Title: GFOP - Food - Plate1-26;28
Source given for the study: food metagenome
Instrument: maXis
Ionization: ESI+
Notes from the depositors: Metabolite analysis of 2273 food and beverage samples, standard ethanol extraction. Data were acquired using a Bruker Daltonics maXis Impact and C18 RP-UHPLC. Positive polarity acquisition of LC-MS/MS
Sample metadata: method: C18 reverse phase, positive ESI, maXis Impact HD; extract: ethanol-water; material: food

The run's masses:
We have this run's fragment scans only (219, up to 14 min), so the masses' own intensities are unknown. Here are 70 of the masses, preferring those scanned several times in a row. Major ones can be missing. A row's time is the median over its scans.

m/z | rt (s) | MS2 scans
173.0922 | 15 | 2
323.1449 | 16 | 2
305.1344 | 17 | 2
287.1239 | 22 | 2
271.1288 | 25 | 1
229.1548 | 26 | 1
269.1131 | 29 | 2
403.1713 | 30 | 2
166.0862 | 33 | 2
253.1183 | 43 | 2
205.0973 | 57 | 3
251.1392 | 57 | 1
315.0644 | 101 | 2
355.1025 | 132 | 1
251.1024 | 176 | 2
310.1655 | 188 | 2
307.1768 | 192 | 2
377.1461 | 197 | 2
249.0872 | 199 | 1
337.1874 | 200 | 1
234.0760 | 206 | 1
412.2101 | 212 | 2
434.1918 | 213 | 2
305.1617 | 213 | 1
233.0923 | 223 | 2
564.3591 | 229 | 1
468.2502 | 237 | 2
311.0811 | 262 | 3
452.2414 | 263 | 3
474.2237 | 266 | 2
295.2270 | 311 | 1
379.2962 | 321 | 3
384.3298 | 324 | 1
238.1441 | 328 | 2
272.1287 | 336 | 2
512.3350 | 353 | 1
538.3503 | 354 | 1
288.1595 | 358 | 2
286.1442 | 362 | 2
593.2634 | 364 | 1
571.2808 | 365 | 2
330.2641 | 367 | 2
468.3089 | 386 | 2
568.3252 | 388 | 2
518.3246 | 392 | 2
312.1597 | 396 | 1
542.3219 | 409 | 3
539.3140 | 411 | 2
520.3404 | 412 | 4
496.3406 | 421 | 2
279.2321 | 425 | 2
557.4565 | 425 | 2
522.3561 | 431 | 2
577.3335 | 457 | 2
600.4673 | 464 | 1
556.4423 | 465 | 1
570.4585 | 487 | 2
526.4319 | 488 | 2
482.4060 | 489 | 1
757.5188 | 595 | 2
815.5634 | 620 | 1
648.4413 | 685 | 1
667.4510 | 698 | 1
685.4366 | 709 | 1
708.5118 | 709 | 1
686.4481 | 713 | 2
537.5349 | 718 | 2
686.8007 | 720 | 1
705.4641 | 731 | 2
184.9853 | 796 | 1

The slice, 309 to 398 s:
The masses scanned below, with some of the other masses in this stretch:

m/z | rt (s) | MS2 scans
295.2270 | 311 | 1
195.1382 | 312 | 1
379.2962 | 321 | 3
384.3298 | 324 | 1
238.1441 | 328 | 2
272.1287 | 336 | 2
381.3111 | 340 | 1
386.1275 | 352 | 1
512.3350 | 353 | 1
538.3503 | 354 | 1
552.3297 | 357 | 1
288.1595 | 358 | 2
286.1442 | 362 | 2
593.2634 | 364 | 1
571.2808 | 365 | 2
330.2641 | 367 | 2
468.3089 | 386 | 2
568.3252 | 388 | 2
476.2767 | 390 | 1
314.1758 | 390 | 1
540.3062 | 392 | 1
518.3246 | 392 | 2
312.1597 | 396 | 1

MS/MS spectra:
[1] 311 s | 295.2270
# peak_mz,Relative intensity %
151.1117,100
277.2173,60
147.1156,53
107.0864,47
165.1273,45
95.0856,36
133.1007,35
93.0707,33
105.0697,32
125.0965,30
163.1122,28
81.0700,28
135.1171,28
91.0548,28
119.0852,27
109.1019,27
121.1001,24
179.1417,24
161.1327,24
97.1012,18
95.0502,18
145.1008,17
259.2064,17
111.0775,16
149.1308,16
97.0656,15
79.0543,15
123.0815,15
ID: The ion is C18H31O3+.
Assigned peaks:
  m/z 79.0543 C6H7+
  m/z 81.0700 C6H9+
  m/z 91.0548 C7H7+
  m/z 93.0707 C7H9+
  m/z 95.0502 C6H7O+
  m/z 95.0856 C7H11+
  m/z 97.0656 C6H9O+ (C12H22O2 lost)
  m/z 97.1012 C7H13+ (C11H18O3 lost)
  m/z 105.0697 C8H9+ (C10H22O3 lost)
  m/z 107.0864 C8H11+ (C10H20O3 lost)
  m/z 109.1019 C8H13+ (C10H18O3 lost)
  m/z 119.0852 C9H11+ (C9H20O3 lost)
  m/z 123.0815 C8H11O+ (C10H20O2 lost)
  m/z 125.0965 C8H13O+ (C10H18O2 lost)
  m/z 133.1007 C10H13+ (C8H18O3 lost)
  m/z 135.1171 C10H15+ (C8H16O3 lost)
  m/z 145.1008 C11H13+
  m/z 151.1117 C10H15O+ (C8H16O2 lost)
  m/z 161.1327 C12H17+ (C6H14O3 lost)
  m/z 163.1122 C11H15O+ (C7H16O2 lost)
  m/z 165.1273 C11H17O+ (C7H14O2 lost)
  m/z 259.2064 C18H27O+ (2 H2O lost)
  m/z 277.2173 C18H29O2+ (H2O lost)

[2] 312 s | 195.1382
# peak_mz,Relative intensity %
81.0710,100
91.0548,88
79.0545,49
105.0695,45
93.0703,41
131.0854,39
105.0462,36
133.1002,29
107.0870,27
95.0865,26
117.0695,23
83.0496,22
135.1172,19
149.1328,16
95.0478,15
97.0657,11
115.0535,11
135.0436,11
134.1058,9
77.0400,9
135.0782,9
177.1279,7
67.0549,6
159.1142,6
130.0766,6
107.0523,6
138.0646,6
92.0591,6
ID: The ion is C12H19O2+.
Assigned peaks:
  m/z 67.0549 C5H7+ (C7H12O2 lost)
  m/z 79.0545 C6H7+ (C6H12O2 lost)
  m/z 83.0496 C5H7O+ (C7H12O lost)
  m/z 91.0548 C7H7+ (C5H12O2 lost)
  m/z 93.0703 C7H9+ (C5H10O2 lost)
  m/z 95.0865 C7H11+ (C5H8O2 lost)
  m/z 97.0657 C6H9O+ (C6H10O lost)
  m/z 105.0695 C8H9+ (C4H10O2 lost)
  m/z 115.0535 C9H7+
  m/z 117.0695 C9H9+
  m/z 131.0854 C10H11+
  m/z 135.1172 C10H15+ (C2H4O2 lost)
  m/z 149.1328 C11H17+ (CH2O2 lost)
  m/z 177.1279 C12H17O+ (H2O lost)

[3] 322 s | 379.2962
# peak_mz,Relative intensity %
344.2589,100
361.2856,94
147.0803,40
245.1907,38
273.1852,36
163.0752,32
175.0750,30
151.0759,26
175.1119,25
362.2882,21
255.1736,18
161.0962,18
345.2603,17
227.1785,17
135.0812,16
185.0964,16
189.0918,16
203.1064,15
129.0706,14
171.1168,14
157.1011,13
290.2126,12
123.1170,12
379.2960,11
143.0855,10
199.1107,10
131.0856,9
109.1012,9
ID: C22H39N2O3+; most likely C22H38N2O3 as [M+H]+. No structure assigned.
Assigned peaks:
  m/z 109.1012 C8H13+
  m/z 123.1170 C9H15+
  m/z 129.0706 C10H9+
  m/z 131.0856 C10H11+
  m/z 135.0812 C9H11O+
  m/z 143.0855 C11H11+
  m/z 147.0803 C10H11O+
  m/z 151.0759 C9H11O2+
  m/z 157.1011 C12H13+
  m/z 161.0962 C11H13O+
  m/z 163.0752 C10H11O2+
  m/z 171.1168 C13H15+
  m/z 175.0750 C11H11O2+
  m/z 175.1119 C12H15O+
  m/z 185.0964 C13H13O+
  m/z 189.0918 C12H13O2+
  m/z 203.1064 C13H15O2+
  m/z 245.1907 C17H25O+ (C5H14N2O2 lost)
  m/z 290.2126 C18H28NO2+ (C4H11NO lost)
  m/z 344.2589 C22H34NO2+ (H2O + NH3 lost)
  m/z 361.2856 C22H37N2O2+ (H2O lost)
  m/z 379.2960 precursor

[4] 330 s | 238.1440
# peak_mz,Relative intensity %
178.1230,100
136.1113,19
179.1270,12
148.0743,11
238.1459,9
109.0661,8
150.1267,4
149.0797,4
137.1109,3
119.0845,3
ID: C13H20NO3+; most likely C13H19NO3 as [M+H]+. No structure assigned. A better scan would help confirm this.
Assigned peaks:
  m/z 136.1113 C9H14N+ (C4H6O3 lost)
  m/z 178.1230 C11H16NO+ (C2H4O2 lost)
  m/z 238.1459 precursor

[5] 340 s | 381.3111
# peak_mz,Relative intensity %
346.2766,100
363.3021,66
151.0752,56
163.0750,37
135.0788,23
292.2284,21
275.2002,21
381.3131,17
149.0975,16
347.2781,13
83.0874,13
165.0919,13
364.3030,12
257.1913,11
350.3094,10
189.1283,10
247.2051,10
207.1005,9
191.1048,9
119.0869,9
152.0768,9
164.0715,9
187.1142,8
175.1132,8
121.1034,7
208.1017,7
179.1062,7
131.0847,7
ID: Unknown.

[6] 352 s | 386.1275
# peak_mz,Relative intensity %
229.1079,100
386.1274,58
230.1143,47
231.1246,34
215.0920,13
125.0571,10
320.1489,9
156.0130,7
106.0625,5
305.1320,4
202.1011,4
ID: C18H20N5O3S+; most likely C18H19N5O3S as [M+H]+. No structure assigned. Class: Benzene and substituted derivatives.
Chance of each structure for C18H19N5O3S [M+H]+:
  Nc1ccc(S(=O)(=O)Nc2nc3ccccc3nc2N2CCOCC2)cc1 (0.11)
  none of these (0.89)
Assigned peaks:
  m/z 215.0920 C11H11N4O+ (C7H9NO2S lost)
  m/z 229.1079 C12H13N4O+ (C6H7NO2S lost)
  m/z 231.1246 C12H15N4O+ (C6H5NO2S lost)
  m/z 386.1274 precursor

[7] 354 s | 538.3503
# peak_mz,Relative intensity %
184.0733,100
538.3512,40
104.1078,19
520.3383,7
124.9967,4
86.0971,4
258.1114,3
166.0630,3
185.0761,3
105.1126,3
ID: Probably LPC 18:1;O, C26H52NO8P, as [M+H]+.
Assigned peaks:
  m/z 104.1078 C5H14NO+
  m/z 184.0733 C5H15NO4P+
  m/z 520.3383 C26H51NO7P+ (H2O lost)
  m/z 538.3512 precursor

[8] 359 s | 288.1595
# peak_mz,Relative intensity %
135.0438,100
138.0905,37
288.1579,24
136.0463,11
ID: [M+H]+ of C17H21NO3, probably Piperanine, O=C(C=CCCc1ccc2c(c1)OCO2)N1CCCCC1. Class: Benzodioxoles.
Chance of each structure for C17H21NO3 [M+H]+:
  Piperanine, O=C(C=CCCc1ccc2c(c1)OCO2)N1CCCCC1 (0.84)
  none of these (0.16)
Assigned peaks:
  m/z 135.0438 C8H7O2+ methylenedioxybenzyl or methoxybenzoyl
  m/z 138.0905 C8H12NO+ (C9H10O2 lost)
  m/z 288.1579 precursor

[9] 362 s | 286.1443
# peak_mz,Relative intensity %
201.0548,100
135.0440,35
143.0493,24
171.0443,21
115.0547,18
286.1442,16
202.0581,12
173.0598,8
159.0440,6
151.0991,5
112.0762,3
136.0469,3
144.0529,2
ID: C17H19NO3, seen as [M+H]+. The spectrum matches Piperine, O=C(C=CC=Cc1ccc2c(c1)OCO2)N1CCCCC1 (MSI level 2). Belongs to Alkaloids and derivatives.
Assigned peaks:
  m/z 112.0762 C6H10NO+ (C11H10O2 lost)
  m/z 115.0547 C9H7+ (C8H13NO3 lost)
  m/z 135.0440 C8H7O2+ (C9H13NO lost)
  m/z 143.0493 C10H7O+ (C7H13NO2 lost)
  m/z 159.0440 C10H7O2+ (C7H13NO lost)
  m/z 171.0443 C11H7O2+ (C6H13NO lost)
  m/z 173.0598 C11H9O2+ (C6H11NO lost)
  m/z 201.0548 C12H9O3+ (C5H11N lost)
  m/z 286.1442 precursor

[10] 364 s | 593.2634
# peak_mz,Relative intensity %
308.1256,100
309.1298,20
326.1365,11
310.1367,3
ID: Appears at about the same time as scan 9, and the two masses fit one molecule, C17H19NO3, as [M+H]+ there and [2M+Na]+ here. That would make the ion C34H38N2NaO6+.
Assigned peaks:
  m/z 308.1256 C17H19NNaO3+
  m/z 326.1365 C17H21NNaO4+

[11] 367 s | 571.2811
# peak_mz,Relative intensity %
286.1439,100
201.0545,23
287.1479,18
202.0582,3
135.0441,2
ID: Comes out with scan 9, and the two masses fit one molecule, C17H19NO3, as [M+H]+ there and [2M+H]+ here. So this ion is probably C34H39N2O6+.
Assigned peaks:
  m/z 201.0545 C12H9O3+
  m/z 286.1439 C17H20NO3+

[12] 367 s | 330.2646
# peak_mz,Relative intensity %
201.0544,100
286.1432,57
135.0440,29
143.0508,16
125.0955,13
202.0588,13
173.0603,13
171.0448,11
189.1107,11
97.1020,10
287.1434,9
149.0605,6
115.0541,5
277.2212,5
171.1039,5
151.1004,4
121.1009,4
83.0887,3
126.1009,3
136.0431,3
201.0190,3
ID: The ion is C18H36NO4+. A better scan would help confirm this. Some main peaks are unassigned, so the spectrum may be mixed.

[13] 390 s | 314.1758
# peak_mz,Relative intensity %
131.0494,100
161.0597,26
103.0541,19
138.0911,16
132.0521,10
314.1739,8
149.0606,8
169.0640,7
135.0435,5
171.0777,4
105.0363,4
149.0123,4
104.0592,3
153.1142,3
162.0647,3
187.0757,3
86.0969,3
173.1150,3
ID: The ion is C19H24NO3+. Class: Benzodioxoles.
Assigned peaks:
  m/z 103.0541 C8H7+
  m/z 131.0494 C9H7O+ (C10H17NO2 lost)
  m/z 135.0435 C8H7O2+ (C11H17NO lost)
  m/z 138.0911 C8H12NO+ (C11H12O2 lost)
  m/z 149.0606 C9H9O2+ (C10H15NO lost)
  m/z 161.0597 C10H9O2+ (C9H15NO lost)
  m/z 169.0640 C12H9O+ (C7H15NO2 lost)
  m/z 314.1739 precursor

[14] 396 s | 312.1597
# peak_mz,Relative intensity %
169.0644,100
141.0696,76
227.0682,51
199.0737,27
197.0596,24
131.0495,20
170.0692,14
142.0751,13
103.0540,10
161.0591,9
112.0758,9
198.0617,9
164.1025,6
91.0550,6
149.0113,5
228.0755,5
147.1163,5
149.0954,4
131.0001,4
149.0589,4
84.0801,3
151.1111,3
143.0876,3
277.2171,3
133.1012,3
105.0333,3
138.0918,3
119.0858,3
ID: The ion is C19H22NO3+. Class: Benzodioxoles.
Assigned peaks:
  m/z 91.0550 C7H7+
  m/z 103.0540 C8H7+
  m/z 112.0758 C6H10NO+
  m/z 131.0495 C9H7O+ (C10H15NO2 lost)
  m/z 141.0696 C11H9+ (C8H13NO3 lost)
  m/z 147.1163 C11H15+ (C8H7NO3 lost)
  m/z 149.0954 C10H13O+ (C9H9NO2 lost)
  m/z 161.0591 C10H9O2+ (C9H13NO lost)
  m/z 169.0644 C12H9O+ (C7H13NO2 lost)
  m/z 197.0596 C13H9O2+ (C6H13NO lost)

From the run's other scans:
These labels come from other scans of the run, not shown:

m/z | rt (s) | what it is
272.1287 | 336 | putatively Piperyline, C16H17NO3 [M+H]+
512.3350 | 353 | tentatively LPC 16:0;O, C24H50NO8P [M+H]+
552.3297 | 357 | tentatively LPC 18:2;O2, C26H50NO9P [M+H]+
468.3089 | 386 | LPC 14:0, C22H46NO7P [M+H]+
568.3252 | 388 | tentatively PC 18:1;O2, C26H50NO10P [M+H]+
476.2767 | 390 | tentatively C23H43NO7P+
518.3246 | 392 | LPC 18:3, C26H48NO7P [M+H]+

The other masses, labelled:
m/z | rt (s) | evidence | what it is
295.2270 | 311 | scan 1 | C18H31O3+
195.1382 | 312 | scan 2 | C12H19O2+
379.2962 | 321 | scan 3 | probably C22H38N2O3 [M+H]+
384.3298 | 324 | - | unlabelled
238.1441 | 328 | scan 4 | probably C13H19NO3 [M+H]+
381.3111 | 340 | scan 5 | unlabelled
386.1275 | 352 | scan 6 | probably C18H19N5O3S [M+H]+
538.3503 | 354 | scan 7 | likely LPC 18:1;O, C26H52NO8P [M+H]+
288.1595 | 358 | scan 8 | likely Piperanine, C17H21NO3 [M+H]+
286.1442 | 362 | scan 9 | putatively Piperine, C17H19NO3 [M+H]+
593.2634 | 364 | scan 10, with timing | probably [2M+Na]+ of the molecule that gives 286.1442 (putatively Piperine)
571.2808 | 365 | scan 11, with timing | probably [2M+H]+ of the molecule that gives 286.1442 (putatively Piperine)
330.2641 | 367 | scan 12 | probably C18H36NO4+ (the spectrum may be mixed)
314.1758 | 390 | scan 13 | C19H24NO3+
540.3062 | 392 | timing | probably [M+Na]+ of the molecule that gives 518.3246 (LPC 18:3)
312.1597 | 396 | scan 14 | C19H22NO3+

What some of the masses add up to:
- At 362 s, 3 masses probably come from one molecule, putatively Piperine (C17H19NO3): 286.1442 [M+H]+, 571.2808 [2M+H]+ and 593.2634 [2M+Na]+.
- At 392 s, 2 masses probably come from one molecule, LPC 18:3 (C26H48NO7P): 518.3246 [M+H]+ and 540.3062 [M+Na]+.